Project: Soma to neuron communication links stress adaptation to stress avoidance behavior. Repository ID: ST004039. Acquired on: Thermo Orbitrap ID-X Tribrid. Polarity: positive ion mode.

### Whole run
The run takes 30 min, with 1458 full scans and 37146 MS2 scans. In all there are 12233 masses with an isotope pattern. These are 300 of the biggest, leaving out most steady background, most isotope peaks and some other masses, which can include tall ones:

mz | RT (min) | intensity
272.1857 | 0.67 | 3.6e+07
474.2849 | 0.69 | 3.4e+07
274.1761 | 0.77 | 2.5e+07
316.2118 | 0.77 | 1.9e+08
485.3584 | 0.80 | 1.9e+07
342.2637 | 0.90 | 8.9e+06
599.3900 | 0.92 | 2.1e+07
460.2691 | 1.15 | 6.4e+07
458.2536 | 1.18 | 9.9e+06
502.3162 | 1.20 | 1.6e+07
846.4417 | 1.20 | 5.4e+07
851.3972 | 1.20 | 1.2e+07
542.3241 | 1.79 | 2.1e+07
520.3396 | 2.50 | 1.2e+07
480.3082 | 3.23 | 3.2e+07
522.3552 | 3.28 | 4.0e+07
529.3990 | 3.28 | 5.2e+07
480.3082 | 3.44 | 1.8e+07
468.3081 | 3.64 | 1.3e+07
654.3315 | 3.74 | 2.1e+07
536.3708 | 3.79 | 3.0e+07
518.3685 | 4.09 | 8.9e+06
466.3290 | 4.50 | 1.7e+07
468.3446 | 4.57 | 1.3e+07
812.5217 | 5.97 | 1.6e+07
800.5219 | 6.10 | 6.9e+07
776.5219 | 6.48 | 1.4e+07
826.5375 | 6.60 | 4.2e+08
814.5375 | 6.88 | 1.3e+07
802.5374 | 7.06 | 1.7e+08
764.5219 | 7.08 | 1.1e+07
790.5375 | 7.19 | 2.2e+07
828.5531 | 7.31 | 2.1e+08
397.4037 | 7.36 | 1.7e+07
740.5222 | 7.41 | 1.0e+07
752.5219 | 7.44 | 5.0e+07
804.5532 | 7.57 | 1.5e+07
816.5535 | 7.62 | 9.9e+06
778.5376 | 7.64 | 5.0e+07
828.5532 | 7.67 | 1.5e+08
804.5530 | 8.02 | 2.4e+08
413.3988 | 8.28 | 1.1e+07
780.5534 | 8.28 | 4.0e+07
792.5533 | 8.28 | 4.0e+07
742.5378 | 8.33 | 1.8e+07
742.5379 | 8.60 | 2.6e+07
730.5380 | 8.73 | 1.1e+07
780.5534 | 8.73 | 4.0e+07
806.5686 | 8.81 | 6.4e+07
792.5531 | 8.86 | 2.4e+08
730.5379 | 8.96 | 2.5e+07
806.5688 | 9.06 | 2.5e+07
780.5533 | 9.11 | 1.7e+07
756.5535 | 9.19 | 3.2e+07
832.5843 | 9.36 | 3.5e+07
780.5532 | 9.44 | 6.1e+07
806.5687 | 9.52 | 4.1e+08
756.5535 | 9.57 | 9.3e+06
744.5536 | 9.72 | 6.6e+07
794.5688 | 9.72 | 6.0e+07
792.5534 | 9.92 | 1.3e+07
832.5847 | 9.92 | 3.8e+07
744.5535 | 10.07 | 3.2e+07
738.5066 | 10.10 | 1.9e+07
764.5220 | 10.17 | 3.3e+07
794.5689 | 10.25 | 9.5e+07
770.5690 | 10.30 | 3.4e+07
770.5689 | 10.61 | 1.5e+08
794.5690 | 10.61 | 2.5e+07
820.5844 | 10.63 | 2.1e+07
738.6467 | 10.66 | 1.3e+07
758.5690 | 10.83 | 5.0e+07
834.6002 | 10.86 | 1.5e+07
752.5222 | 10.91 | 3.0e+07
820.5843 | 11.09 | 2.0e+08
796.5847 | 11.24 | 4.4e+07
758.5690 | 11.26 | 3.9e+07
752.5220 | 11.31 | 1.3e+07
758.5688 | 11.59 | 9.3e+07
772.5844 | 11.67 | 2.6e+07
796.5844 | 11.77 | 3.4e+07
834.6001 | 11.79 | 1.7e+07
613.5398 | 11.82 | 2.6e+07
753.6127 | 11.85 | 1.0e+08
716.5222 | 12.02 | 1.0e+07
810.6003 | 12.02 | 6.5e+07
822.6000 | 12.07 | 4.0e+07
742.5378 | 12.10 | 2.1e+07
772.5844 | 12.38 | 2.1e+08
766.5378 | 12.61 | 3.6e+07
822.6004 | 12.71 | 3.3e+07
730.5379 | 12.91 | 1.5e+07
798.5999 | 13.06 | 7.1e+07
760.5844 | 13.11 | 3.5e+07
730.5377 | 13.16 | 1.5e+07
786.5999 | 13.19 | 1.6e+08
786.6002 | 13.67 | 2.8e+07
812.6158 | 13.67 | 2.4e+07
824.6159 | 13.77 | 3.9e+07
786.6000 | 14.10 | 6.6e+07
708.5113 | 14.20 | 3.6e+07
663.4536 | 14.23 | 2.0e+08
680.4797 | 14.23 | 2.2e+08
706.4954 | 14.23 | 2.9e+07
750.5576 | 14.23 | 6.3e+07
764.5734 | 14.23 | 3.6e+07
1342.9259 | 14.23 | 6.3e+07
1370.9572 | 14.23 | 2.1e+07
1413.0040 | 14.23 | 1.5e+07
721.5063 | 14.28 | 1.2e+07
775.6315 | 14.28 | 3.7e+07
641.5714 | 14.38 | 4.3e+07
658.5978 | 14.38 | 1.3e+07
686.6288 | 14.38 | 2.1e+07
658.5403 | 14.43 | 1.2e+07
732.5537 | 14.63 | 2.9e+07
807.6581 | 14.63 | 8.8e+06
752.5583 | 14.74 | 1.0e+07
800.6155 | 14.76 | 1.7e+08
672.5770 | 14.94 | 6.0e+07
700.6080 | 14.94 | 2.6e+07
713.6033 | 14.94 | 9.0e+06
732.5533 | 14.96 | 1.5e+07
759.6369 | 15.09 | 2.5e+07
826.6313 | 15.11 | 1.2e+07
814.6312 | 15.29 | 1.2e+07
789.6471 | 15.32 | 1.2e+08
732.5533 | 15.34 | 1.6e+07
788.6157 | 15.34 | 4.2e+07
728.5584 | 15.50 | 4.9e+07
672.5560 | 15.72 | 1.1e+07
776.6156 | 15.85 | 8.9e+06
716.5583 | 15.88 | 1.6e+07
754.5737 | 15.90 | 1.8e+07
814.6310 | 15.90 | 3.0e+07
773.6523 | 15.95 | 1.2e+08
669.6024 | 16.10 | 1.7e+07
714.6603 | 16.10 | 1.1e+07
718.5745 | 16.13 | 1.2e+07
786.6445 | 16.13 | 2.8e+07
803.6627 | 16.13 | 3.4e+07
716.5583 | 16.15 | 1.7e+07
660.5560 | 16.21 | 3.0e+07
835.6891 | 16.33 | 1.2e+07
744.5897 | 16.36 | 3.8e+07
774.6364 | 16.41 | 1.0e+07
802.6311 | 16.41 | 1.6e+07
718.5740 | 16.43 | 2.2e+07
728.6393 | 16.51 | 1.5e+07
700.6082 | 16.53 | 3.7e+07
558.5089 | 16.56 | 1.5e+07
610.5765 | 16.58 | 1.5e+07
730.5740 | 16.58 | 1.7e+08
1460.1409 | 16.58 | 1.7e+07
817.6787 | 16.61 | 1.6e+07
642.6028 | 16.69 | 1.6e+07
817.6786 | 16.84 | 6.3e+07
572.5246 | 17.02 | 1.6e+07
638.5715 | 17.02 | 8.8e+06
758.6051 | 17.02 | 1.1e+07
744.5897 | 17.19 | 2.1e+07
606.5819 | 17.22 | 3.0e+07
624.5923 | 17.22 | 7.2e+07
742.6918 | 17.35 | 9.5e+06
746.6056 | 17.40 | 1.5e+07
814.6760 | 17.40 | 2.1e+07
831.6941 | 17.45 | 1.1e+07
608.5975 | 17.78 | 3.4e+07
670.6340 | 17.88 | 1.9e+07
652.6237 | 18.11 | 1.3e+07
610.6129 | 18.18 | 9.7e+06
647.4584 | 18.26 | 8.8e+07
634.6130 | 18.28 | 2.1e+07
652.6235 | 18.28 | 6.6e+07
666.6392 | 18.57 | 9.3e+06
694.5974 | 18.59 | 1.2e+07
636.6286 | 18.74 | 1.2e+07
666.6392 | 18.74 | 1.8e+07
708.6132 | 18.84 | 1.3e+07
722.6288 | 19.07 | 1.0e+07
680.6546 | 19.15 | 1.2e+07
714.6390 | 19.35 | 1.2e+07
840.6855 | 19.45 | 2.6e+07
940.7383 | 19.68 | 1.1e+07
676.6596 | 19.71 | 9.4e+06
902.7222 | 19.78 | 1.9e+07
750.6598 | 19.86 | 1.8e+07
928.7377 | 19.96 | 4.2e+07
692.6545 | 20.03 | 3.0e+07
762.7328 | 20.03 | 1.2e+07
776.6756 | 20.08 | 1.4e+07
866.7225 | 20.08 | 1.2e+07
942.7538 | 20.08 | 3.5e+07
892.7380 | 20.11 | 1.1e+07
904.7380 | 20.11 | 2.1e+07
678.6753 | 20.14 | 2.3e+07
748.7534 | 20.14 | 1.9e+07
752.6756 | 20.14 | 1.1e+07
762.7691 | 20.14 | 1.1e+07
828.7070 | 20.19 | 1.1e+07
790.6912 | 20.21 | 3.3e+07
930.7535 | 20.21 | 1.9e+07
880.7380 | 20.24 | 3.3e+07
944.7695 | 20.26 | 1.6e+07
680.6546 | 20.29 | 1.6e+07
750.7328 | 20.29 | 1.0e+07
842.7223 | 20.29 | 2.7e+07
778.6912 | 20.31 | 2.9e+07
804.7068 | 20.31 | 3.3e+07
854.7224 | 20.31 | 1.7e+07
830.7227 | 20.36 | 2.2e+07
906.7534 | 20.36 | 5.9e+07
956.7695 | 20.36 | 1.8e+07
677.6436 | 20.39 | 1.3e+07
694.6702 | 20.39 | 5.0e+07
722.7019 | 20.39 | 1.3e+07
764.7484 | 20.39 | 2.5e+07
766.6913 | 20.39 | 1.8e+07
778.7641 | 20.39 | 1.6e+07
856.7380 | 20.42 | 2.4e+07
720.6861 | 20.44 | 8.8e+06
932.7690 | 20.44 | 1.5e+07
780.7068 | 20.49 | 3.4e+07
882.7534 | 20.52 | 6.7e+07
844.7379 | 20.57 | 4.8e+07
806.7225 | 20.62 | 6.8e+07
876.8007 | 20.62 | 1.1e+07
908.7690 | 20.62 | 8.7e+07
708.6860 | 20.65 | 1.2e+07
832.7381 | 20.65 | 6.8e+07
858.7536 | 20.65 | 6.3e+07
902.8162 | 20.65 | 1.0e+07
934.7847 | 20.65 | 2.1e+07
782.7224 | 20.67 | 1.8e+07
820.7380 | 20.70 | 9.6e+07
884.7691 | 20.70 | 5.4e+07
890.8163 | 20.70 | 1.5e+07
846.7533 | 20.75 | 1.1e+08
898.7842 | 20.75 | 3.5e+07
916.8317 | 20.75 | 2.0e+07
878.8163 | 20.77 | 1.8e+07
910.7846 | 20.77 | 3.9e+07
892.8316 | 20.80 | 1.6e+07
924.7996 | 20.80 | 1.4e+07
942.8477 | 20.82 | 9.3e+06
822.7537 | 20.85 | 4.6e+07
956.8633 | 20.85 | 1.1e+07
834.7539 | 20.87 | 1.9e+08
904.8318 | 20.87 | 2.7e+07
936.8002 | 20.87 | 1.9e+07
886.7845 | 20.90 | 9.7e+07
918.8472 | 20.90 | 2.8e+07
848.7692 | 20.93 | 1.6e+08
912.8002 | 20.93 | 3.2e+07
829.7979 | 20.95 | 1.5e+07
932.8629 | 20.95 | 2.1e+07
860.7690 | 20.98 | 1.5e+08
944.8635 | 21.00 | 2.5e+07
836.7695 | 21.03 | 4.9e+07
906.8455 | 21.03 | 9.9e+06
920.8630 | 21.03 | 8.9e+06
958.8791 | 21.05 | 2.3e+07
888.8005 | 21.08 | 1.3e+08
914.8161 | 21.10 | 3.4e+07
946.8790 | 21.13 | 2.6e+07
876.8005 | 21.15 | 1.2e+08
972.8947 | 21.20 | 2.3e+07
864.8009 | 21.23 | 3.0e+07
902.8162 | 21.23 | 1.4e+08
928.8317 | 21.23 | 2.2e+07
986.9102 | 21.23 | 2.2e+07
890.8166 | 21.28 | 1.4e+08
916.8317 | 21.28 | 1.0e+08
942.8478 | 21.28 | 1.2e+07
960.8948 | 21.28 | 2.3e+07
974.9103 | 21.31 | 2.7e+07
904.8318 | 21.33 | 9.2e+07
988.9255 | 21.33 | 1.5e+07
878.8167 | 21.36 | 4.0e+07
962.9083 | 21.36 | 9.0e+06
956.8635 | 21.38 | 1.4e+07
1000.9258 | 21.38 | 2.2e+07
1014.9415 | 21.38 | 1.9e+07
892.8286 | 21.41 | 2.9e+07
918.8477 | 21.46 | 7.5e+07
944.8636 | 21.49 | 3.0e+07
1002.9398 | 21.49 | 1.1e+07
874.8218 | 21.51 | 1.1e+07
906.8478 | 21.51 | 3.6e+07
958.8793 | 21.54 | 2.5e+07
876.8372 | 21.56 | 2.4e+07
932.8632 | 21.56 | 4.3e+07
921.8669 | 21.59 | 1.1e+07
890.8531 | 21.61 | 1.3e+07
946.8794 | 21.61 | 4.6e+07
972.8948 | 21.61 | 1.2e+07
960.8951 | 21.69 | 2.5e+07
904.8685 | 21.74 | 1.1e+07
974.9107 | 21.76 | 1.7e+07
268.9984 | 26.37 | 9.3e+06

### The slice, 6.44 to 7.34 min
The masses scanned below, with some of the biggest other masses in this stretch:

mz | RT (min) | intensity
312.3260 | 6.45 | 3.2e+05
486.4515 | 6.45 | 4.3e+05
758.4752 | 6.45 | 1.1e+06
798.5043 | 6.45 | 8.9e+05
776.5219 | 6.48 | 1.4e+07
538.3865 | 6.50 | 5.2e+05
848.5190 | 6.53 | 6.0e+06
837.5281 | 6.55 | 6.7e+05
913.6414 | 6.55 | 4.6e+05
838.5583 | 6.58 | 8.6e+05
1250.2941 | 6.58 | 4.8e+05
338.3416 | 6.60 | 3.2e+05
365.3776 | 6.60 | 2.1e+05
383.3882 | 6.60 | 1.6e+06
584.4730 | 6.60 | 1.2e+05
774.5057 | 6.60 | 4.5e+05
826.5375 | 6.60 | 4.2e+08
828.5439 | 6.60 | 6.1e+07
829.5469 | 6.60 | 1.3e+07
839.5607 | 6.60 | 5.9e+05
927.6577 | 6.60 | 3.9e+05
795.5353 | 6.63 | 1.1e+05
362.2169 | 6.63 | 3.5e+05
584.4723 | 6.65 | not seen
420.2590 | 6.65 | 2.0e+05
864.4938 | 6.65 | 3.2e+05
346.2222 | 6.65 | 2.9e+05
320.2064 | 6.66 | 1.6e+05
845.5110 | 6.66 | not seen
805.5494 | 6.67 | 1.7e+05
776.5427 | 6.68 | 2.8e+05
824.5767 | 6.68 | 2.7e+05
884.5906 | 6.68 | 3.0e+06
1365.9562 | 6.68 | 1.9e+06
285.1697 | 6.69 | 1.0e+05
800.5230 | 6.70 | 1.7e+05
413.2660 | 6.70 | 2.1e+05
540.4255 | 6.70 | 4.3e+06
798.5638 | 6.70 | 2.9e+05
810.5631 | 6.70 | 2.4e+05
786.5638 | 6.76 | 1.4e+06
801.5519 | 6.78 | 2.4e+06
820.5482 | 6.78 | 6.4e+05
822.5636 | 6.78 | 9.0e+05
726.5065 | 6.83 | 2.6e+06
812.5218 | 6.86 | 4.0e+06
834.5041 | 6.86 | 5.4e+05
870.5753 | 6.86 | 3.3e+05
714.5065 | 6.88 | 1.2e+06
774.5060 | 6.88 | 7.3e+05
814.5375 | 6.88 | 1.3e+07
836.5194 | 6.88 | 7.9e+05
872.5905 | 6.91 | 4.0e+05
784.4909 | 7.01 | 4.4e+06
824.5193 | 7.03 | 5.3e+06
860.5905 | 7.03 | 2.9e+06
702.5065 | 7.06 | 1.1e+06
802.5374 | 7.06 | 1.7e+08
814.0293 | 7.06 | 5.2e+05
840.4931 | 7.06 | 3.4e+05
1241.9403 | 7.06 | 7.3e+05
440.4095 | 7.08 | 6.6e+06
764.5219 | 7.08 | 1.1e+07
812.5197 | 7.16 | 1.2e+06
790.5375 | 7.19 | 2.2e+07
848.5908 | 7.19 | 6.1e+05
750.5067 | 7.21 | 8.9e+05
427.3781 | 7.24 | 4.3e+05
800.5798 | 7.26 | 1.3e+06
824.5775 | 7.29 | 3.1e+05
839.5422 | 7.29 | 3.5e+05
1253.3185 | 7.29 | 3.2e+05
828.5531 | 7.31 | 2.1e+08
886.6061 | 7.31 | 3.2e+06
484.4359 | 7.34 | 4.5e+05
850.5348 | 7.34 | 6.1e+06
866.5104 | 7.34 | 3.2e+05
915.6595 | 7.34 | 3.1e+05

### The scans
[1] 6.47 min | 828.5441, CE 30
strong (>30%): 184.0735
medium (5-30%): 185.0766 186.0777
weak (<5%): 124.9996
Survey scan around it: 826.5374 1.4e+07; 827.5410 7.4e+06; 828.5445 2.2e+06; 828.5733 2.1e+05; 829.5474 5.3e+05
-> Likely the lipid PC 40:10 (C48H76NO8P, [M+H]+). What was isolated is the M+2 isotope of that ion.

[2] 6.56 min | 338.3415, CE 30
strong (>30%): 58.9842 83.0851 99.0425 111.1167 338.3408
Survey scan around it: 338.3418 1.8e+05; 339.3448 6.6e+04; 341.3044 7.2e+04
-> Composition C22H44NO+; not identified further.
Peak assignments:
m/z 338.3408 precursor
m/z 111.1167 C8H15+
m/z 83.0851 C6H11+

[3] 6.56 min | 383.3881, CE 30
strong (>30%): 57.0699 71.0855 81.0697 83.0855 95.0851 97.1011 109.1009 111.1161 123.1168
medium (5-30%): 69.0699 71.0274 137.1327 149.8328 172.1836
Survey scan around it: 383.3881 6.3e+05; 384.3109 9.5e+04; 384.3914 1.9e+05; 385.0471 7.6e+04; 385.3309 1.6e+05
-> Ion C25H51O2+, likely [M+H]+ of C25H50O2; structure open.
Peak assignments:
m/z 137.1327 C10H17+
m/z 123.1168 C9H15+
m/z 111.1161 C8H15+
m/z 109.1009 C8H13+
m/z 97.1011 C7H13+
m/z 95.0851 C7H11+
m/z 83.0855 C6H11+
m/z 81.0697 C6H9+
m/z 71.0855 C5H11+
m/z 69.0699 C5H9+
m/z 57.0699 C4H9+

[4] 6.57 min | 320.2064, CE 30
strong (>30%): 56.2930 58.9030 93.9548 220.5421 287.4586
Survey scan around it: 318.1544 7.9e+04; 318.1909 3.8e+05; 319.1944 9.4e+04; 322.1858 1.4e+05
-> Ion formula probably C15H30NO6+. A better scan would help confirm this. Much of the strong signal is not assigned to this ion.

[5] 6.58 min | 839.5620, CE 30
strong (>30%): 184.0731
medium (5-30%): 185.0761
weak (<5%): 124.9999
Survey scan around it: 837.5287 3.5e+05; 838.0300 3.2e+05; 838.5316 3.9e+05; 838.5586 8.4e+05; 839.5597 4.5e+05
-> Composition C46H81NO10P+; not identified further. What was isolated is the M+1 isotope of that ion.

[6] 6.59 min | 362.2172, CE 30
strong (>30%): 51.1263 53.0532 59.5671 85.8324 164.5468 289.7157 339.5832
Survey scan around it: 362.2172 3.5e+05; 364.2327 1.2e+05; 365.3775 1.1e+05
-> Composition C17H32NO7+; not identified further. A better scan would help confirm this. Much of the strong signal is not assigned to this ion.

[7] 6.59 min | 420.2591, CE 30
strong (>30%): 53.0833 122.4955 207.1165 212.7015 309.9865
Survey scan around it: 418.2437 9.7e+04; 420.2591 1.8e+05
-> Ion formula probably C20H38NO8+. A better scan would help confirm this. Much of the strong signal is not assigned to this ion.

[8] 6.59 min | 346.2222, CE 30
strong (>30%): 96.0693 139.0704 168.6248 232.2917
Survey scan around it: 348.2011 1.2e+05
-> Ion formula probably C17H32NO6+. A better scan would help confirm this. Much of the strong signal is not assigned to this ion.

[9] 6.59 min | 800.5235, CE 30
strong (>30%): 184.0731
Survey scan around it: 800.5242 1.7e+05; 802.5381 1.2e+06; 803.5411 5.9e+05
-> Ion C46H75NO8P+, likely [M+H]+ of C46H74NO8P; structure open.
Peak assignments:
m/z 184.0731 C5H15NO4P+

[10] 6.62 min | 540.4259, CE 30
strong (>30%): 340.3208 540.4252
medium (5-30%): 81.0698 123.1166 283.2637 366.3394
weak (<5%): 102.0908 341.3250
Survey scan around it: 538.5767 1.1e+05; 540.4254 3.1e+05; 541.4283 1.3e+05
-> Ion C31H58NO6+, likely [M+H]+ of C31H57NO6; structure open.
Ranked candidates for C31H57NO6 [M+H]+:
CCCCCCCCCCCCCCCC(=O)OCCN1C(C)(C)CC(OC(=O)CCC(=O)O)CC1(C)C (in silico): 0.22
not listed: 0.78
Peak assignments:
m/z 540.4252 precursor
m/z 340.3208 C21H42NO2+
m/z 123.1166 C9H15+
m/z 102.0908 C5H12NO+
m/z 81.0698 C6H9+

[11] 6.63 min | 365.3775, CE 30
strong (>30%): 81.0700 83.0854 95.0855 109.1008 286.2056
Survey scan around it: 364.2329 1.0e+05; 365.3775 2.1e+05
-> Elutes with scan 3, and together they fit one molecule, C25H50O2, as [M+H]+ there and [M+H-H2O]+ here. The ion is then C25H49O+.
Peak assignments:
m/z 109.1008 C8H13+
m/z 95.0855 C7H11+
m/z 83.0854 C6H11+
m/z 81.0700 C6H9+

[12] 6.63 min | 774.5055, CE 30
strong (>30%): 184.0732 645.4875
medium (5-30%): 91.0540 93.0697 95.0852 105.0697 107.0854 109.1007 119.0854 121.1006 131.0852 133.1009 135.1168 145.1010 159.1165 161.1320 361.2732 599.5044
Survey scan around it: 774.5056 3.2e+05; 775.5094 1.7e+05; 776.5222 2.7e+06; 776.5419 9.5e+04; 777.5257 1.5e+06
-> Composition C42H74NNaO8P+; not identified further. This ion alone may not settle the call.
Peak assignments:
m/z 645.4875 C39H68NO4P+•
m/z 361.2732 C23H37O3+
m/z 161.1320 C12H17+
m/z 159.1165 C12H15+
m/z 145.1010 C11H13+
m/z 135.1168 C10H15+
m/z 133.1009 C10H13+
m/z 131.0852 C10H11+
m/z 121.1006 C9H13+
m/z 119.0854 C9H11+
m/z 109.1007 C8H13+
m/z 107.0854 C8H11+
m/z 105.0697 C8H9+
m/z 95.0852 C7H11+
m/z 93.0697 C7H9+
m/z 91.0540 C7H7+

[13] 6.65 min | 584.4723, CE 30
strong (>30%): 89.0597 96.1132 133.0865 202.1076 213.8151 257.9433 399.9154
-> Ion formula probably C30H66NO9+.
Peak assignments:
m/z 202.1076 C9H16NO4+
m/z 133.0865 C6H13O3+
m/z 89.0597 C4H9O2+

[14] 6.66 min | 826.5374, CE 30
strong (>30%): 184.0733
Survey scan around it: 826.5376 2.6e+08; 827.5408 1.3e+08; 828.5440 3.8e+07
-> [M+H]+ of PC 40:10, C48H76NO8P.
Peak assignments:
m/z 184.0733 C5H15NO4P+

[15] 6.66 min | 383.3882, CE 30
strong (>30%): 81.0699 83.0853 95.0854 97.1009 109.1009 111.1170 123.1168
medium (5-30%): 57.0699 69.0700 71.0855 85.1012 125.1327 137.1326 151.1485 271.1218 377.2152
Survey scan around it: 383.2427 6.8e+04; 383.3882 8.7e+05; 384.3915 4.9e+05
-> Ion C25H51O2+, likely [M+H]+ of C25H50O2; structure open.
Peak assignments:
m/z 151.1485 C11H19+
m/z 137.1326 C10H17+
m/z 125.1327 C9H17+
m/z 123.1168 C9H15+
m/z 111.1170 C8H15+
m/z 109.1009 C8H13+
m/z 97.1009 C7H13+
m/z 95.0854 C7H11+
m/z 85.1012 C6H13+
m/z 83.0853 C6H11+
m/z 81.0699 C6H9+
m/z 71.0855 C5H11+
m/z 69.0700 C5H9+
m/z 57.0699 C4H9+

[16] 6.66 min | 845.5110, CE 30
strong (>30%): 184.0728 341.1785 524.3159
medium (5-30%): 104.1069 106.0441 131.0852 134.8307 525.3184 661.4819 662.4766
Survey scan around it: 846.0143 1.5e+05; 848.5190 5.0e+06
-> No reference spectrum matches. No formula scored well. Low-mass fragments fit 131.0852 C10H11+, 104.1069 C5H14NO+.

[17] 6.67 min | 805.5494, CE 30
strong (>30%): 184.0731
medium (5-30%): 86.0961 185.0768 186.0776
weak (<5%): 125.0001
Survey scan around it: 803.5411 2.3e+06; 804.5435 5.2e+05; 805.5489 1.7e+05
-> Ion formula probably C45H78N2O8P+. This ion alone may not settle the call.
Peak assignments:
m/z 184.0731 C5H15NO4P+
m/z 86.0961 C5H12N+

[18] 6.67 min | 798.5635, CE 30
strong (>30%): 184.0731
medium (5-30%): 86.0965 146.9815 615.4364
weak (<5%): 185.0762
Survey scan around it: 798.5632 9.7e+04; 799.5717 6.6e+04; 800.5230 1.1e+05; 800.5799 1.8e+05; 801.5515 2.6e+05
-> [M+H]+ of PC 36:4;O, C44H80NO9P.
Peak assignments:
m/z 615.4364 C34H64O7P+
m/z 184.0731 C5H15NO4P+
m/z 86.0965 C5H12N+

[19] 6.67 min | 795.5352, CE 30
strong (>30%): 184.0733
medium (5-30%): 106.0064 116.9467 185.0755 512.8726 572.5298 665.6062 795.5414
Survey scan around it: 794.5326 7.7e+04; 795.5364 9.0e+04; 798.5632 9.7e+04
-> Likely the lipid PC 36:6;O (C44H76NO9P, [M+H]+). What was isolated is the M+1 isotope of that ion.

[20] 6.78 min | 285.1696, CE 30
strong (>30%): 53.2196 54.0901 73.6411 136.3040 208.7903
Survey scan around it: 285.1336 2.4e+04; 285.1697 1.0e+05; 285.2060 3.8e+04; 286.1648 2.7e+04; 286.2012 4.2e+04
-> Ion formula probably C15H25O5+. This ion alone may not settle the call. Much of the strong signal is not assigned to this ion.

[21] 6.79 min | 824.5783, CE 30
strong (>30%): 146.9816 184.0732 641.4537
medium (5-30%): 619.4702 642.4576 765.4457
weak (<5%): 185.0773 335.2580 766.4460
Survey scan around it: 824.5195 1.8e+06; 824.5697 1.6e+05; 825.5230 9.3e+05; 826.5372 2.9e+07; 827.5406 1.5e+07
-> Likely the lipid PC 38:5;O (C46H82NO9P, [M+H]+). A better scan would help confirm this.
Peak assignments:
m/z 641.4537 C36H66O7P+
m/z 619.4702 C34H68O7P+
m/z 335.2580 C21H35O3+
m/z 184.0732 C5H15NO4P+

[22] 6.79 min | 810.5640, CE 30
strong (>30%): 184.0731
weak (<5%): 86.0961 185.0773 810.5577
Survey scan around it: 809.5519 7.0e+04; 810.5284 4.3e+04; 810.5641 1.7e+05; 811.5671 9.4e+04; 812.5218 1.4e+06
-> Ion formula probably C45H81NO9P+.
Peak assignments:
m/z 810.5577 precursor
m/z 184.0731 C5H15NO4P+
m/z 86.0961 C5H12N+

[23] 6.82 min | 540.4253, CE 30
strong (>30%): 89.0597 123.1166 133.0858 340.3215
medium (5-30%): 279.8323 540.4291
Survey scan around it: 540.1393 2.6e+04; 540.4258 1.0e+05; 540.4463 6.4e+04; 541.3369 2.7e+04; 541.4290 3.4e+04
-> Ion formula probably C31H58NO6+.
Peak assignments:
m/z 540.4291 precursor
m/z 123.1166 C9H15+

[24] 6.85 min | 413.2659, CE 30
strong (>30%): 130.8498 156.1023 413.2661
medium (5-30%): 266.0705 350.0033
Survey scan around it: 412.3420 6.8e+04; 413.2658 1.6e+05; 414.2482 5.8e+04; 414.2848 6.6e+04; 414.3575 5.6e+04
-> Composition C24H38NaO4+; not identified further. A better scan would help confirm this. Much of the strong signal is not assigned to this ion.

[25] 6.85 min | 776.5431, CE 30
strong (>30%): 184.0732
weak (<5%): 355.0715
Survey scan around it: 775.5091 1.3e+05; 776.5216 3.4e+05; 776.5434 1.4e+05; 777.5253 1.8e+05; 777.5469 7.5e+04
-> Ion formula probably C41H79NO10P+. The spectrum may be mixed.
Peak assignments:
m/z 184.0732 C5H15NO4P+

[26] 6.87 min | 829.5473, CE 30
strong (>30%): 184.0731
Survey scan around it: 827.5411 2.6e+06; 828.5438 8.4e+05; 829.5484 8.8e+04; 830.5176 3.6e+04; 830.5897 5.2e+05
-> Ion formula probably C45H79N2NaO8P+. This ion alone may not settle the call.

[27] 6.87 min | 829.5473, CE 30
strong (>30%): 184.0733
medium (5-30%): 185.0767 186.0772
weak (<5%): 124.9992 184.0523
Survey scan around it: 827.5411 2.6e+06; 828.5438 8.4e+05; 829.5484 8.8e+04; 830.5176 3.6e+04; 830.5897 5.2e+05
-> Ion formula probably C45H79N2NaO8P+. This ion alone may not settle the call.

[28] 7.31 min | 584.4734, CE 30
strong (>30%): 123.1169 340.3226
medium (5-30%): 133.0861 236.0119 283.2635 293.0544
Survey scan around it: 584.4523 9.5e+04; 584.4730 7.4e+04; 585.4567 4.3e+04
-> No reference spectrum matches. No formula scored well. Low-mass fragments fit 133.0861 C6H13O3+, 123.1169 C9H15+. The spectrum may be mixed.

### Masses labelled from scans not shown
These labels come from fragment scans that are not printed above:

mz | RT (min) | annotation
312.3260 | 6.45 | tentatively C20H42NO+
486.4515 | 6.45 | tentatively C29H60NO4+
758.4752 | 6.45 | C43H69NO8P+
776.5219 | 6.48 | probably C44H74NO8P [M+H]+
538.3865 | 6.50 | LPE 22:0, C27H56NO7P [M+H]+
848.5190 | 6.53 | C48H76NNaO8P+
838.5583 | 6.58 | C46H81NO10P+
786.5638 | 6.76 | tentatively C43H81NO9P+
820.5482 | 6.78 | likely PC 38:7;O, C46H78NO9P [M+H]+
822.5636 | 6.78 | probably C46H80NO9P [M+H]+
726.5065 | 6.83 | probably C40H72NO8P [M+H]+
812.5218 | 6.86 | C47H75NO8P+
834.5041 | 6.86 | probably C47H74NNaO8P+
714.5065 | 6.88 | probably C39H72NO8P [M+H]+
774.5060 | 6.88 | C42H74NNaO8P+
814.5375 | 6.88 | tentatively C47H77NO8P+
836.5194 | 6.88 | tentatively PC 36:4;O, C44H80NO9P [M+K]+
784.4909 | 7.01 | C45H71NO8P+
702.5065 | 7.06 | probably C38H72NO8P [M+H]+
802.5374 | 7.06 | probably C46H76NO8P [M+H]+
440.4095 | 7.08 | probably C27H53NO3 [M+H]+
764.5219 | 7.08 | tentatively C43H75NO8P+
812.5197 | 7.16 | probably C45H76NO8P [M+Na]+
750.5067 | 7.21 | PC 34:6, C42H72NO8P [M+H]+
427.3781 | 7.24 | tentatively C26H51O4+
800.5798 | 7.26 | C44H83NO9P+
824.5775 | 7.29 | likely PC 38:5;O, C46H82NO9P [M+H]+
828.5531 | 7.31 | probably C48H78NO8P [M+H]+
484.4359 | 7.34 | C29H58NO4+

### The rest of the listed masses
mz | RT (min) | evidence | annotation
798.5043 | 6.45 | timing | probably [M+Na]+ of the molecule that gives 776.5219 (C44H74NO8P)
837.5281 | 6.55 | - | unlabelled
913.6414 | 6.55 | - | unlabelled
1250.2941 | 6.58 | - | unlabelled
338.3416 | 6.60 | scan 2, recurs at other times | C22H44NO+ (perhaps background, or a peak's tail)
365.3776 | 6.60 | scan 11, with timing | probably [M+H-H2O]+ of the molecule that gives 383.3882 (C25H50O2)
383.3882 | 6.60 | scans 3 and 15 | probably C25H50O2 [M+H]+
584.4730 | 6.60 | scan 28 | unlabelled
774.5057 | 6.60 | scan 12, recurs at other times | probably C42H74NNaO8P+ (perhaps background, or a peak's tail)
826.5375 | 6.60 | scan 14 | PC 40:10, C48H76NO8P [M+H]+
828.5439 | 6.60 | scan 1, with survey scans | probably an isotope peak of 826.5375
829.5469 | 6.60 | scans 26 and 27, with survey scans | probably an isotope peak of 826.5375, and not the ion that its scan alone suggests
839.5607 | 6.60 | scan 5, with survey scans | probably an isotope peak of 838.5583
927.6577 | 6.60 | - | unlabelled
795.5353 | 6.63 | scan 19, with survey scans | probably an isotope peak of 794.5336
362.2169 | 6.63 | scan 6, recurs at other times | probably C17H32NO7+ (the spectrum may be mixed) (perhaps background, or a peak's tail)
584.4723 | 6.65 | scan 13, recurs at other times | tentatively C30H66NO9+ (not in the survey scan, so doubtful) (perhaps background, or a peak's tail)
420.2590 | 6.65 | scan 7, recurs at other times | tentatively C20H38NO8+ (the spectrum may be mixed) (perhaps background, or a peak's tail)
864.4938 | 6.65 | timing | probably [M+K]+ of the molecule that gives 826.5375 (PC 40:10)
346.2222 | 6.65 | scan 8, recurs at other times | tentatively C17H32NO6+ (the spectrum may be mixed) (perhaps background, or a peak's tail)
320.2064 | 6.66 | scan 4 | tentatively C15H30NO6+ (the spectrum may be mixed)
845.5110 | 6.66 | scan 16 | unlabelled
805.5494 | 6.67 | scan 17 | tentatively C45H78N2O8P+
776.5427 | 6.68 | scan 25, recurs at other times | tentatively C41H79NO10P+ (the spectrum may be mixed) (perhaps background, or a peak's tail)
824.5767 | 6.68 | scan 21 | likely PC 38:5;O, C46H82NO9P [M+H]+
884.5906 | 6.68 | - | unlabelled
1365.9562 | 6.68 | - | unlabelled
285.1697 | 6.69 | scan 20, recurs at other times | tentatively C15H25O5+ (the spectrum may be mixed) (perhaps background, or a peak's tail)
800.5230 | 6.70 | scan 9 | probably C46H74NO8P [M+H]+
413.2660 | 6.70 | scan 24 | probably C24H38NaO4+ (the spectrum may be mixed)
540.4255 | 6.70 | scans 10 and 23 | probably C31H57NO6 [M+H]+
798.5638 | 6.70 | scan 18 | PC 36:4;O, C44H80NO9P [M+H]+
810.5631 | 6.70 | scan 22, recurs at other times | tentatively C45H81NO9P+ (perhaps background, or a peak's tail)
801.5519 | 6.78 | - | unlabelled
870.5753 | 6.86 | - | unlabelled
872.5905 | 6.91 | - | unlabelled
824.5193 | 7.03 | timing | probably [M+Na]+ of the molecule that gives 802.5374 (C46H76NO8P)
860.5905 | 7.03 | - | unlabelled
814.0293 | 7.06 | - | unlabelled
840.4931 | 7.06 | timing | probably [M+K]+ of the molecule that gives 802.5374 (C46H76NO8P)
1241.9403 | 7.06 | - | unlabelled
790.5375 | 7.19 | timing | probably [M+H]+ of the molecule that gives 812.5197 (C45H76NO8P)
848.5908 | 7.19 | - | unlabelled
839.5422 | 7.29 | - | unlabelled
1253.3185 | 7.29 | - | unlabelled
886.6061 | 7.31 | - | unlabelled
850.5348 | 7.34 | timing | probably [M+Na]+ of the molecule that gives 828.5531 (C48H78NO8P)
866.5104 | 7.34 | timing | probably [M+K]+ of the molecule that gives 828.5531 (C48H78NO8P)
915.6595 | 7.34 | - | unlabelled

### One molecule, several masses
- At 6.48 min, 2 masses probably come from one molecule, C44H74NO8P: 776.5219 [M+H]+ and 798.5043 [M+Na]+.
- At 6.60 min, 2 masses probably come from one molecule, PC 40:10 (C48H76NO8P): 826.5375 [M+H]+ and 864.4938 [M+K]+.
- At 6.60 min, 2 masses probably come from one molecule, C25H50O2: 383.3882 [M+H]+ and 365.3776 [M+H-H2O]+.
- At 7.06 min, 3 masses probably come from one molecule, C46H76NO8P: 802.5374 [M+H]+, 824.5193 [M+Na]+ and 840.4931 [M+K]+.
- At 7.16 min, 2 masses probably come from one molecule, C45H76NO8P: 812.5197 [M+Na]+ and 790.5375 [M+H]+.
- At 7.31 min, 3 masses probably come from one molecule, C48H78NO8P: 828.5531 [M+H]+, 850.5348 [M+Na]+ and 866.5104 [M+K]+.